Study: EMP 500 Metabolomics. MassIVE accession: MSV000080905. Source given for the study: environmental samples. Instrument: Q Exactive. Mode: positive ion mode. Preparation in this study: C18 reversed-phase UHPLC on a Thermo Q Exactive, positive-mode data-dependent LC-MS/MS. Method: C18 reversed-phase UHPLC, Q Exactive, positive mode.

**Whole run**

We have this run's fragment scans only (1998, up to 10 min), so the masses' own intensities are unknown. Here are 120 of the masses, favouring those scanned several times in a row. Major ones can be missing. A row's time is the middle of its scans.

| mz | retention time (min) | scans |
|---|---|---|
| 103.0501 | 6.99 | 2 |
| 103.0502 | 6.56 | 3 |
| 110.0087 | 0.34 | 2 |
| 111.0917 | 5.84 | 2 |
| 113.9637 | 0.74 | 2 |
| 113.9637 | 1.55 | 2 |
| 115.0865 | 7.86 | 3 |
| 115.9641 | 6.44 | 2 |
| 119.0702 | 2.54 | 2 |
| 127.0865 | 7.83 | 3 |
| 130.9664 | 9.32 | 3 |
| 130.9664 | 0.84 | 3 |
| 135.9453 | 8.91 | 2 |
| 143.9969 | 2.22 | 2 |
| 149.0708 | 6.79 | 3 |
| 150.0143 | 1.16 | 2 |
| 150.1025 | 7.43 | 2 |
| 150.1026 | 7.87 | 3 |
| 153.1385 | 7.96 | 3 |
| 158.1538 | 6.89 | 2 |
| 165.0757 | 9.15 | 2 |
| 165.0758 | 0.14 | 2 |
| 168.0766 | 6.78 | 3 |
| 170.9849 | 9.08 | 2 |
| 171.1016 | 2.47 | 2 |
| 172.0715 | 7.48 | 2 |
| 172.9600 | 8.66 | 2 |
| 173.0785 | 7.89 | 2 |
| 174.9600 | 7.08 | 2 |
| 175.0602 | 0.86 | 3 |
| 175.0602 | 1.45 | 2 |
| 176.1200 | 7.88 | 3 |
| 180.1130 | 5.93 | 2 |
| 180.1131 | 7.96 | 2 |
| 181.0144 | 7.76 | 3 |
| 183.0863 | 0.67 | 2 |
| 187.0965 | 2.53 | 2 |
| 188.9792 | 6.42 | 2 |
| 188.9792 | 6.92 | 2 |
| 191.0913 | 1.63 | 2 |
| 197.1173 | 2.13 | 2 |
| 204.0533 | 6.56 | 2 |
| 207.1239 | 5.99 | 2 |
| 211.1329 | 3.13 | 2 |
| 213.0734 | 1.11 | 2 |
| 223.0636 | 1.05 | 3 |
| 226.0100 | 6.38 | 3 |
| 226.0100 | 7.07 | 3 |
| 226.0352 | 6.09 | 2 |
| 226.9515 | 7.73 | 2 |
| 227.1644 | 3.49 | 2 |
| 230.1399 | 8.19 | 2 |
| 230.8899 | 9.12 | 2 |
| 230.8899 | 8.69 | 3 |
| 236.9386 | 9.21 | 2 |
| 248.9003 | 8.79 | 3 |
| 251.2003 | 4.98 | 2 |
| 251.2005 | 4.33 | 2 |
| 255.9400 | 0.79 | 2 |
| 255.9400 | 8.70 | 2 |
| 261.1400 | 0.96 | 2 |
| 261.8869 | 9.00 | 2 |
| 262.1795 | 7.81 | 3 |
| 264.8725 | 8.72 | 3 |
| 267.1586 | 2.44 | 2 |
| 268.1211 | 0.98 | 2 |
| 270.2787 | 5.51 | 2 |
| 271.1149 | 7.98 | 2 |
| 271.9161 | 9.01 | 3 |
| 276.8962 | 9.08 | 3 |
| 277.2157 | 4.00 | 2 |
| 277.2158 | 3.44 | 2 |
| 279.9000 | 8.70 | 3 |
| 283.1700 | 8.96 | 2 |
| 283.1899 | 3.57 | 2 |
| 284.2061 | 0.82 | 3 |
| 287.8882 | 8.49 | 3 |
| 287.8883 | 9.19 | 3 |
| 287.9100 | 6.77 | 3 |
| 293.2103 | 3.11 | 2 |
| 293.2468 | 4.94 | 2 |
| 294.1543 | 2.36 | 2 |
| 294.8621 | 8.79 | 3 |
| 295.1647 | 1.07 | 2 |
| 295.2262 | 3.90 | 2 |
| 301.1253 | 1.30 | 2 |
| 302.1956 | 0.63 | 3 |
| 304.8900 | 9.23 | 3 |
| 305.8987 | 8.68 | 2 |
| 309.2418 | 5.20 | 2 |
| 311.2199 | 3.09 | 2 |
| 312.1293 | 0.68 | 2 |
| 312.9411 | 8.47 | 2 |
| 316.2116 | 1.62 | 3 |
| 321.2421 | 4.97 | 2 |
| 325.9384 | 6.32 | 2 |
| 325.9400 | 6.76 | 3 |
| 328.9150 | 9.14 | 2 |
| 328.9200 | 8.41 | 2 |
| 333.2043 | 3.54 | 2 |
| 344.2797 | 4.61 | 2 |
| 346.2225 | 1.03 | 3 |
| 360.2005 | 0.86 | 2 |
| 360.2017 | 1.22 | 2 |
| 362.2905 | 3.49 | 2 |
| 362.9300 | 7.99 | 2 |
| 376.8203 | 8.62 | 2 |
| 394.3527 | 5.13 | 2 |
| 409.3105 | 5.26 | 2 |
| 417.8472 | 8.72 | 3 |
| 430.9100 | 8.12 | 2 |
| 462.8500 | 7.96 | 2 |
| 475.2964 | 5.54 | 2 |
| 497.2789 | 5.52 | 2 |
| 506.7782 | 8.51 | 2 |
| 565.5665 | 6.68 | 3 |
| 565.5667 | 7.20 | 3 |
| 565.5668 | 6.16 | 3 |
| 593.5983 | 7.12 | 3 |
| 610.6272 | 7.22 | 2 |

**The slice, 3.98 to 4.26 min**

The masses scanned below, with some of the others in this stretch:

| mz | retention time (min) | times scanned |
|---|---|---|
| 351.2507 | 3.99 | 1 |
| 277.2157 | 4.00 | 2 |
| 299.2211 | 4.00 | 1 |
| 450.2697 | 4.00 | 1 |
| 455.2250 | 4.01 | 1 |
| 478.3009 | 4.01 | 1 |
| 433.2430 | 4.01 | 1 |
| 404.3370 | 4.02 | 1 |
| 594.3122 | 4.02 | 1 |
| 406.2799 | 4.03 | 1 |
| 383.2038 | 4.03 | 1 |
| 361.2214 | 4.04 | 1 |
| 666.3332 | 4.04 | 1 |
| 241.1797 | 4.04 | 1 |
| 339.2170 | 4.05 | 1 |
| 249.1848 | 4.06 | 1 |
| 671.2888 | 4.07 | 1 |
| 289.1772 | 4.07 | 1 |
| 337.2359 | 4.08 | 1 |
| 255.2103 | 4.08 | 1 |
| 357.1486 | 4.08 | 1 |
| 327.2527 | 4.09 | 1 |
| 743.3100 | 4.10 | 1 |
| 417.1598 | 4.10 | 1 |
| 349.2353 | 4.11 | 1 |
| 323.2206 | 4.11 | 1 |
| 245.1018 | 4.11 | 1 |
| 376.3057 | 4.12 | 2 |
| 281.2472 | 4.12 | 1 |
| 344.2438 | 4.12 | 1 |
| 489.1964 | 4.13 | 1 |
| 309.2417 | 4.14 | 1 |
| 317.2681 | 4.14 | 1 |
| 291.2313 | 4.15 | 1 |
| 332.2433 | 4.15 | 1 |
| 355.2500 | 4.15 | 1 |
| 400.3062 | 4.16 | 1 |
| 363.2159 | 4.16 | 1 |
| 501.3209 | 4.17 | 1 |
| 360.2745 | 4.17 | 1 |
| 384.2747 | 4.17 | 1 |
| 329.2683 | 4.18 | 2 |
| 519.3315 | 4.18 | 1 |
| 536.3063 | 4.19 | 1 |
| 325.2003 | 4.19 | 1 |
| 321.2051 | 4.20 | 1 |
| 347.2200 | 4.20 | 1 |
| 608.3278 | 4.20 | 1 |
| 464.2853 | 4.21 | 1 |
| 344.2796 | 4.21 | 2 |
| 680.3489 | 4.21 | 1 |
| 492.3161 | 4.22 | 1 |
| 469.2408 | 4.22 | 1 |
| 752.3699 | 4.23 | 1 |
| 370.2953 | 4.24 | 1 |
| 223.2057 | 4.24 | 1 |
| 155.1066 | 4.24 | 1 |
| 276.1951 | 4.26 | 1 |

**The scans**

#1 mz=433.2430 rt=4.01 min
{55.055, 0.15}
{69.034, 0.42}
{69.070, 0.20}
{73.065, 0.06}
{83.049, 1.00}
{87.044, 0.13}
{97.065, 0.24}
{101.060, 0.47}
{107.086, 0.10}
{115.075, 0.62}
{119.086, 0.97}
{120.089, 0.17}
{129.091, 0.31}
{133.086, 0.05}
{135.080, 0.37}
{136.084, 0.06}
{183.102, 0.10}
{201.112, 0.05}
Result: Ion formula C21H37O9+; adduct and structure open. Estimated probability 0.95.

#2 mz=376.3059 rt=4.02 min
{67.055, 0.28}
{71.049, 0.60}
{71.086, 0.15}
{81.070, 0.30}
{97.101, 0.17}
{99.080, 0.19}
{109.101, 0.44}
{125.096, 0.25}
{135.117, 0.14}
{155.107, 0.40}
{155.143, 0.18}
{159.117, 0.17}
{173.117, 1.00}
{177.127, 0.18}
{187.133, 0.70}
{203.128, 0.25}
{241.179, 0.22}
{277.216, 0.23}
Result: Ion C20H42NO5+, likely [M+NH4]+ of C20H38O5; structure open. Estimated probability 0.90. Likely class: Fatty Acyls.

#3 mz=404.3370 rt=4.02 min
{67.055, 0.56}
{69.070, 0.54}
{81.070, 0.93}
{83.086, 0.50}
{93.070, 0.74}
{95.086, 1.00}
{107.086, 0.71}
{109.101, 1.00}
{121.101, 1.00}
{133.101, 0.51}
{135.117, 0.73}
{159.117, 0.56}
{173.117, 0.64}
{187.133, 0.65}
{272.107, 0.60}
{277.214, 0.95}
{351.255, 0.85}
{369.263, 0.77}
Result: Ion C22H46NO5+, likely [M+NH4]+ of C22H42O5; structure open. Estimated probability 0.74.

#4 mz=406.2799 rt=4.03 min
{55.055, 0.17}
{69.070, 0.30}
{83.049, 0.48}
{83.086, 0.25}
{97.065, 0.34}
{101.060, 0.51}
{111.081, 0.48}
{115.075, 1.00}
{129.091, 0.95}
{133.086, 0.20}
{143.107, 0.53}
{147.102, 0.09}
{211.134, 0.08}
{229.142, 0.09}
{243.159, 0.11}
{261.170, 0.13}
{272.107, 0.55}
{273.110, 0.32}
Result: Ion C20H40NO7+, likely [M+NH4]+ of C20H36O7; structure open. Estimated probability 0.97. Likely class: Fatty Acyls.

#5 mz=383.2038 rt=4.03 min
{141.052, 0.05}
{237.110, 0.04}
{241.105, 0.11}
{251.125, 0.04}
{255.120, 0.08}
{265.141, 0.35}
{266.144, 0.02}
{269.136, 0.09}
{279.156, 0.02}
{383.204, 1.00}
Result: Best ion formula, uncertain: C18H32NaO7+. Estimated probability 0.79.

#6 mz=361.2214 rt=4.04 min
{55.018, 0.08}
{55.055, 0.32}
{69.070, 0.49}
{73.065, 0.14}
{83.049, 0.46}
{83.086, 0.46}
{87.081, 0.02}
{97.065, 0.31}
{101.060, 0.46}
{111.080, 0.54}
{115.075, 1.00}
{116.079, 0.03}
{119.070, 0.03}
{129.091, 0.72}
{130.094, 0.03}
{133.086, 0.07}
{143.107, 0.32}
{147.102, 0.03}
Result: Best ion formula, uncertain: C18H33O7+. Another ion of the same compound would help confirm this. Estimated probability 0.59.

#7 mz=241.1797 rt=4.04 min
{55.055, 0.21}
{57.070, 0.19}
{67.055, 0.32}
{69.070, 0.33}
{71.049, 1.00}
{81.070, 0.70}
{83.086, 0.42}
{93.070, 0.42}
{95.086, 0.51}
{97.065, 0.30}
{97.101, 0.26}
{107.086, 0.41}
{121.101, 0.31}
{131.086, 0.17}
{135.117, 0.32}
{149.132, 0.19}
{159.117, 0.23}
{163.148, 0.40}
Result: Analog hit: FA 18:2;O | [M+H]+ | delta -56.0626 | -C4H8. (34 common, 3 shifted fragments) Likely C14H24O3, observed as [M+H]+. Reads as C4H8 fewer (shorter chain). The link is tentative.

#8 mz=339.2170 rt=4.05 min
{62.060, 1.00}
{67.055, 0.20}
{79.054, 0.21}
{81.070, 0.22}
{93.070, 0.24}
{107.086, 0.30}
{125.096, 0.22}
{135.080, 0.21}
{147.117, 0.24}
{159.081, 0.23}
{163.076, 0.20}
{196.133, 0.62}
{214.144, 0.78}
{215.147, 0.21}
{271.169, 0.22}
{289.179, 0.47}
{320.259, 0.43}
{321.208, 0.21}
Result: Best ion formula, uncertain: C19H31O5+. Estimated probability 0.59.
Possible structures for C19H30O5 [M+H]+ (probability):
- Shiromodiol diacetate, CC(=O)OC1CC(C)=CCCC2(C)OC2C(OC(C)=O)C1C(C)C 14%
- none of these 86%

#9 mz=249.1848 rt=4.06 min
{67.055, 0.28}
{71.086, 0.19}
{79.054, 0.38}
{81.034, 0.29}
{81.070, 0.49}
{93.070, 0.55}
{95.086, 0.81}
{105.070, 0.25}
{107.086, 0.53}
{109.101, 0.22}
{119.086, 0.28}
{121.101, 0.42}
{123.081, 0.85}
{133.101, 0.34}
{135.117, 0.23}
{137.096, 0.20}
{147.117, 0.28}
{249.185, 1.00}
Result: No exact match. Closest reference: FA 18:3;O ([M+H-H2O]+ 277.2162), shifted by -28.0313 (-C2H4). (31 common, 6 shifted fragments) Ion formula C16H25O2+. The link is tentative.

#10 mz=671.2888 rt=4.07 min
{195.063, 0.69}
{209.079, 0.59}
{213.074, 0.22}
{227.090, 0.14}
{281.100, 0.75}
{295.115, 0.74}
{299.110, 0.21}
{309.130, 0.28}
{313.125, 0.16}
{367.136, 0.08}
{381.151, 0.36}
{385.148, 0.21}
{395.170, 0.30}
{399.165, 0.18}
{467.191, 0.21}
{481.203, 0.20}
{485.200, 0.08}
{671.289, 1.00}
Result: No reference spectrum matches. Formula: undetermined.

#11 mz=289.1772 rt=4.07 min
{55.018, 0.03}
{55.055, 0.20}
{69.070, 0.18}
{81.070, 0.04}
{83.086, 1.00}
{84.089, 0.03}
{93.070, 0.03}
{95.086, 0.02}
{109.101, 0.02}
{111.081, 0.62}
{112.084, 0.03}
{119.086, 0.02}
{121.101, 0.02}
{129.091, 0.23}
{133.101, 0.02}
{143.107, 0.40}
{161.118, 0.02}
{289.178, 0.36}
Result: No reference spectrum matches. Formula: undetermined. Fragments with one fitting formula: 143.107 C8H15O2+, 83.086 C6H11+, 69.070 C5H9+, 55.055 C4H7+.

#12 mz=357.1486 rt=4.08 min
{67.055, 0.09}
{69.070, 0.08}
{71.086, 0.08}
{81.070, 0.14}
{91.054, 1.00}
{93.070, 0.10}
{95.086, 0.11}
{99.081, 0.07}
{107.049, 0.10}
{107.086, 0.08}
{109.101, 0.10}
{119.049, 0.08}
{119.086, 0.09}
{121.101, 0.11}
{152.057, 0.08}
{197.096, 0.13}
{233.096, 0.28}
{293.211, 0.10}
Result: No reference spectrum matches. Candidate ion formulas, none certain: C24H21O3+, score 0.86. Fragments with one fitting formula: 121.101 C9H13+, 109.101 C8H13+, 95.086 C7H11+, 91.054 C7H7+, 81.070 C6H9+. Commonly read as 91.054 (benzyl or tropylium), though other structures fit.

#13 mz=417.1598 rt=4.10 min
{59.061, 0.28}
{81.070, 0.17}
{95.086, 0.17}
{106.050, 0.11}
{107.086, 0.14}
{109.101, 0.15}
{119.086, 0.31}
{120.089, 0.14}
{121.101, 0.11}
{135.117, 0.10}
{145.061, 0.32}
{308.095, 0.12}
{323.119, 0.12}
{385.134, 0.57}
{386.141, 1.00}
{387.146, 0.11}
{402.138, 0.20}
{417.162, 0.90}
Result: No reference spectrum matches. Formula: undetermined. Losses from the precursor: CH4O to 385.134. Fragments with one fitting formula: 119.086 C9H11+, 109.101 C8H13+, 95.086 C7H11+, 81.070 C6H9+, 59.061 C2H7N2+.

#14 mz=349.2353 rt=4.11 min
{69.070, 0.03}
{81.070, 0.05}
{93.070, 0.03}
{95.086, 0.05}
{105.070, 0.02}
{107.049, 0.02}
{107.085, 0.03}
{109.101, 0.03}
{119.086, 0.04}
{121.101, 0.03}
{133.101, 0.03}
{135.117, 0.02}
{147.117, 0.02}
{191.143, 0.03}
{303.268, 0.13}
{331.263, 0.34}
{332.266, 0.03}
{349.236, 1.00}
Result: Ion formula C21H33O4+; adduct and structure open.

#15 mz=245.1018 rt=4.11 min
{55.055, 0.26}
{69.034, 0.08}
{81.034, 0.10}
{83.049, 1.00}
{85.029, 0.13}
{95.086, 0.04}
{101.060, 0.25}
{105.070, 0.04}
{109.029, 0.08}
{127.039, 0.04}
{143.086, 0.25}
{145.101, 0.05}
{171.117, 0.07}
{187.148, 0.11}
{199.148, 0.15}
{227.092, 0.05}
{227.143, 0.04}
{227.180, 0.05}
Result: Ion formula C11H17O6+; adduct and structure open. Estimated probability 1.00.

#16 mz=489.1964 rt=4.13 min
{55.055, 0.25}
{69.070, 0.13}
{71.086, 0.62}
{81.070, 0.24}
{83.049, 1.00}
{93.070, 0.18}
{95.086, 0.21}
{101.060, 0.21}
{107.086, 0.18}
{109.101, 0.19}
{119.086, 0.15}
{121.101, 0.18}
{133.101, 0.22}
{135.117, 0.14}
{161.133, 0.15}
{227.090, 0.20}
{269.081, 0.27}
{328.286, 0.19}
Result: Best ion formula, uncertain: C22H33O12+. Estimated probability 0.59.

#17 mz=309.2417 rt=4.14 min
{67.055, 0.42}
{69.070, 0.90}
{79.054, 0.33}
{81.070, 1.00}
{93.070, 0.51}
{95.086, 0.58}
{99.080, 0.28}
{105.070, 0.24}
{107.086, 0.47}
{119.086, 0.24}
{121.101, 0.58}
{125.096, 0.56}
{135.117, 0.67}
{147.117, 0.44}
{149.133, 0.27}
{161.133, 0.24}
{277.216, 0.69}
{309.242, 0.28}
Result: Tentatively the lipid FA 18:3;O methyl ester (C19H32O3, [M+H]+). Estimated probability 0.62.

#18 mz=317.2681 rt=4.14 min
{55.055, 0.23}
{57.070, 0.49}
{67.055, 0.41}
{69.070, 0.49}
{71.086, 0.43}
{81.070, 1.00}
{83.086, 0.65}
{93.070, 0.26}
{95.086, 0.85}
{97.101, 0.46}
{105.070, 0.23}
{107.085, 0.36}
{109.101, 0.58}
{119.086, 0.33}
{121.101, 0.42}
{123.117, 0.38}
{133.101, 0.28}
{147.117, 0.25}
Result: [M+H]+ of C18H36O4; probably 9,10-Dihydroxystearic acid, CCCCCCCCC(O)C(O)CCCCCCCC(=O)O or a near isomer. Estimated probability 0.81.

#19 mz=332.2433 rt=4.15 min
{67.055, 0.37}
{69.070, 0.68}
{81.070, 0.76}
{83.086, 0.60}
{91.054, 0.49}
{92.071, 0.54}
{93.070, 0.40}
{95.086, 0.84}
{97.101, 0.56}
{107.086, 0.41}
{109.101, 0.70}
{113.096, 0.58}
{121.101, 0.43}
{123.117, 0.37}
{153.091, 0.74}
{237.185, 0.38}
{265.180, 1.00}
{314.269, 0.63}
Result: Best ion formula, uncertain: C17H34NO5+. This scan alone may not settle the call. Estimated probability 0.84.

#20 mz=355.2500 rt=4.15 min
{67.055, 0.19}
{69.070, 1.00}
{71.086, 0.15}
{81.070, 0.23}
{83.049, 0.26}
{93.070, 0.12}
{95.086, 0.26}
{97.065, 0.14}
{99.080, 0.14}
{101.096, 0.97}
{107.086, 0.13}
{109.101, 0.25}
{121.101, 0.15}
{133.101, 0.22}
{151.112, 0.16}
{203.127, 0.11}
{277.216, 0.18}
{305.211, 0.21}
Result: Ion C20H35O5+, likely [M+H]+ of C20H34O5; structure open. Estimated probability 0.81.

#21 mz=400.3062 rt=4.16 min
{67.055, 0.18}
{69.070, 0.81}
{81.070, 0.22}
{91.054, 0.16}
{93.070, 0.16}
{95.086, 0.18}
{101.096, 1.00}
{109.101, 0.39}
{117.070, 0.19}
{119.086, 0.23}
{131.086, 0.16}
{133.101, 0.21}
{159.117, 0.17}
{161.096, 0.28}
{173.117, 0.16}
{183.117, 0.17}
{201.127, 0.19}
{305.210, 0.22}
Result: Ion C22H42NO5+, likely [M+NH4]+ of C22H38O5; structure open. Estimated probability 0.86.

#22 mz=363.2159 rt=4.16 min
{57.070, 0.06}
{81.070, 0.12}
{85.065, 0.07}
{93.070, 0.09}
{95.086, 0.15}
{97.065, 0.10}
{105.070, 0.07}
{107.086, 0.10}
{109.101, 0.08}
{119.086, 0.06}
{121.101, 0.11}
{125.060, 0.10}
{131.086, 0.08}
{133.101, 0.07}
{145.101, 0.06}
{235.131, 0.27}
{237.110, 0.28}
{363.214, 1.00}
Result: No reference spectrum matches. Formula: undetermined. Fragments with one fitting formula: 121.101 C9H13+, 107.086 C8H11+, 97.065 C6H9O+, 95.086 C7H11+, 81.070 C6H9+.

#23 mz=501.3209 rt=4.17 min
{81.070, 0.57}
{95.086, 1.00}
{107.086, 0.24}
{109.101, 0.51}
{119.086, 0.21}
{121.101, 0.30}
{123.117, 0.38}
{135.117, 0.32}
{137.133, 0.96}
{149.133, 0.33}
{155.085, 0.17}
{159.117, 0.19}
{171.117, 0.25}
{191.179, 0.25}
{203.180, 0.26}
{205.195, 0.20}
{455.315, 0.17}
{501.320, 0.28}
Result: Best ion formula, uncertain: C30H45O6+. This scan alone may not settle the call. Estimated probability 0.83.

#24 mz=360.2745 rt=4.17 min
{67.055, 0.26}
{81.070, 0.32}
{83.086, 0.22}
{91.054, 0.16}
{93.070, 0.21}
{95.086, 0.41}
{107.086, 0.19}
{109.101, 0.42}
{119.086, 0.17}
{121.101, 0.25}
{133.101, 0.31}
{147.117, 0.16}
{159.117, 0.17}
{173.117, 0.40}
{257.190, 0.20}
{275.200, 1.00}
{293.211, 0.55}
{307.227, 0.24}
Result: Tentatively the lipid FA 18:2;O3 methyl ester (C19H34O5, [M+NH4]+). Estimated probability 0.52.

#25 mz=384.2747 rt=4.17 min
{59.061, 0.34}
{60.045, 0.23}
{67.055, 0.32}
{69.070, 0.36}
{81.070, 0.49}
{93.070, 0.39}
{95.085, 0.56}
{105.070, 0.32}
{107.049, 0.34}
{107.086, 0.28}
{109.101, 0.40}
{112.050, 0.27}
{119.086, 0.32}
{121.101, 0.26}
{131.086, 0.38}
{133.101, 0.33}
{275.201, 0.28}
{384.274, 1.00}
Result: Best ion formula, uncertain: C21H38NO5+. Estimated probability 0.83.

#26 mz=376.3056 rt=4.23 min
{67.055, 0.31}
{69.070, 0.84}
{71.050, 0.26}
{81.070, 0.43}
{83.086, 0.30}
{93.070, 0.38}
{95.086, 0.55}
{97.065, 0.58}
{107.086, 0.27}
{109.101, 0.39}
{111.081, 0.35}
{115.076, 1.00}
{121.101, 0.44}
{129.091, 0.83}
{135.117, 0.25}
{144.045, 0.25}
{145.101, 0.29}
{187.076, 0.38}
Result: Best ion formula, uncertain: C20H42NO5+. Estimated probability 0.57.
Possible structures for C20H38O5 [M+NH4]+ (probability):
- 13,14-dihydro Prostaglandin F1-alpha, CCCCCC(O)CCC1C(O)CC(O)C1CCCCCCC(=O)O 22%
- none of these 78%

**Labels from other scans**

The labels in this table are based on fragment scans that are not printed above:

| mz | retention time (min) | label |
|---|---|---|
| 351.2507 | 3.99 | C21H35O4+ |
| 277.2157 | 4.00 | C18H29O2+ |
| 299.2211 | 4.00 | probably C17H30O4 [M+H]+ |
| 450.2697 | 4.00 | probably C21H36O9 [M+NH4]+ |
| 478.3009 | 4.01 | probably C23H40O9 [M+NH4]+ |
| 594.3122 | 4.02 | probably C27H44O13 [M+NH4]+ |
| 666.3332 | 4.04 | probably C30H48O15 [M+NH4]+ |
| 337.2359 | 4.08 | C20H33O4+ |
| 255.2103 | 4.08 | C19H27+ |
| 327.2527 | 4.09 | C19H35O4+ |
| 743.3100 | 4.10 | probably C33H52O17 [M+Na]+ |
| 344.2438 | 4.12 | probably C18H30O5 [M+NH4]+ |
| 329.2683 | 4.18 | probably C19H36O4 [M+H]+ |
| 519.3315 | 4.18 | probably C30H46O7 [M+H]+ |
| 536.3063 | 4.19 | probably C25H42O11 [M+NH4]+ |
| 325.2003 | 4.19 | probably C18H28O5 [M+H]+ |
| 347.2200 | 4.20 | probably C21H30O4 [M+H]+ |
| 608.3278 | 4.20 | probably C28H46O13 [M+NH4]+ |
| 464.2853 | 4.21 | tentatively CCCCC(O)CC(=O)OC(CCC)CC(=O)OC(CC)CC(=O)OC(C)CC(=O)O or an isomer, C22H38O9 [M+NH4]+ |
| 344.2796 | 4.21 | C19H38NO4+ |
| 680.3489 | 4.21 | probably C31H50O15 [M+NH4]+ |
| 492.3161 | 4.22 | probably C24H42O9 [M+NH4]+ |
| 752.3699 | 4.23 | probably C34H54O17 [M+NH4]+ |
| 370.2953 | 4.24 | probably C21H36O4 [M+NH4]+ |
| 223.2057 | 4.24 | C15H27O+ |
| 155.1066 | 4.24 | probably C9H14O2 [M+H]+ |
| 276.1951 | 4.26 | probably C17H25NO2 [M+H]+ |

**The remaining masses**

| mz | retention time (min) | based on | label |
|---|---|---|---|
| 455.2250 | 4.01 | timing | probably [M+Na]+ of the molecule that gives 450.2697 (C21H36O9) |
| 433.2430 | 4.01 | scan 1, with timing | probably [M+H]+ of the molecule that gives 450.2697 (C21H36O9) |
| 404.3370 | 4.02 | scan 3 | probably C22H42O5 [M+NH4]+ |
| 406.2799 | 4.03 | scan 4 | probably C20H36O7 [M+NH4]+ |
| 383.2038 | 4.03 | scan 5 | tentatively C18H32NaO7+ |
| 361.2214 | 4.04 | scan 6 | tentatively C18H33O7+ |
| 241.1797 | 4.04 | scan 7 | probably C14H24O3 [M+H]+ |
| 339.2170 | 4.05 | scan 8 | tentatively C19H31O5+ |
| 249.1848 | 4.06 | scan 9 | C16H25O2+ |
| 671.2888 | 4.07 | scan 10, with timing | probably [M+Na]+ of the molecule that gives 666.3332 (C30H48O15) |
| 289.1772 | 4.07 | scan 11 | unassigned |
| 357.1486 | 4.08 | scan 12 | unassigned |
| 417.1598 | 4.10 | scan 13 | unassigned |
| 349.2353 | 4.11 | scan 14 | probably C21H33O4+ |
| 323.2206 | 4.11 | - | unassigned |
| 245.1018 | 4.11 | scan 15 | C11H17O6+ |
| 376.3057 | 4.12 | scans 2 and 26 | probably C20H38O5 [M+NH4]+ |
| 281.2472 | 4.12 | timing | probably [M+H-2H2O]+ of the molecule that gives 317.2681 (likely 9,10-Dihydroxystearic acid or an isomer) |
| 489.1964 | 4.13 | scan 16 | tentatively C22H33O12+ |
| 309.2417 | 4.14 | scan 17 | tentatively FA 18:3;O methyl ester, C19H32O3 [M+H]+ |
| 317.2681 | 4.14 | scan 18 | likely 9,10-Dihydroxystearic acid or an isomer, C18H36O4 [M+H]+ |
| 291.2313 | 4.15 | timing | probably [M+H-H2O]+ of the molecule that gives 309.2417 (tentatively FA 18:3;O methyl ester) |
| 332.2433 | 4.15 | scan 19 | tentatively C17H34NO5+ |
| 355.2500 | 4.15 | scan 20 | probably C20H34O5 [M+H]+ |
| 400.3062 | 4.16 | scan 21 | probably C22H38O5 [M+NH4]+ |
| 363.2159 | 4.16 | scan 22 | unassigned |
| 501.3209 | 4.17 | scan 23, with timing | probably [M+H-H2O]+ of the molecule that gives 519.3315 (C30H46O7) |
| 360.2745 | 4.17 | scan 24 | tentatively FA 18:2;O3 methyl ester, C19H34O5 [M+NH4]+ |
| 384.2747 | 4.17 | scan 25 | tentatively C21H38NO5+ |
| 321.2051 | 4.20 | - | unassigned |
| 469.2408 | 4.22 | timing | probably [M+Na]+ of the molecule that gives 464.2853 (C22H38O9) |

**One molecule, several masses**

- At 4.00 min, 3 masses probably come from one molecule, C21H36O9: 450.2697 [M+NH4]+, 433.2430 [M+H]+ and 455.2250 [M+Na]+.
- At 4.04 min, 2 masses probably come from one molecule, C30H48O15: 666.3332 [M+NH4]+ and 671.2888 [M+Na]+.
- At 4.14 min, 2 masses probably come from one molecule, tentatively FA 18:3;O methyl ester (C19H32O3): 309.2417 [M+H]+ and 291.2313 [M+H-H2O]+.
- At 4.14 min, 2 masses probably come from one molecule, likely 9,10-Dihydroxystearic acid or an isomer (C18H36O4): 317.2681 [M+H]+ and 281.2472 [M+H-2H2O]+.
- At 4.18 min, 2 masses probably come from one molecule, C30H46O7: 519.3315 [M+H]+ and 501.3209 [M+H-H2O]+.
- At 4.21 min, 2 masses probably come from one molecule, tentatively CCCCC(O)CC(=O)OC(CCC)CC(=O)OC(CC)CC(=O)OC(C)CC(=O)O or an isomer (C22H38O9): 464.2853 [M+NH4]+ and 469.2408 [M+Na]+.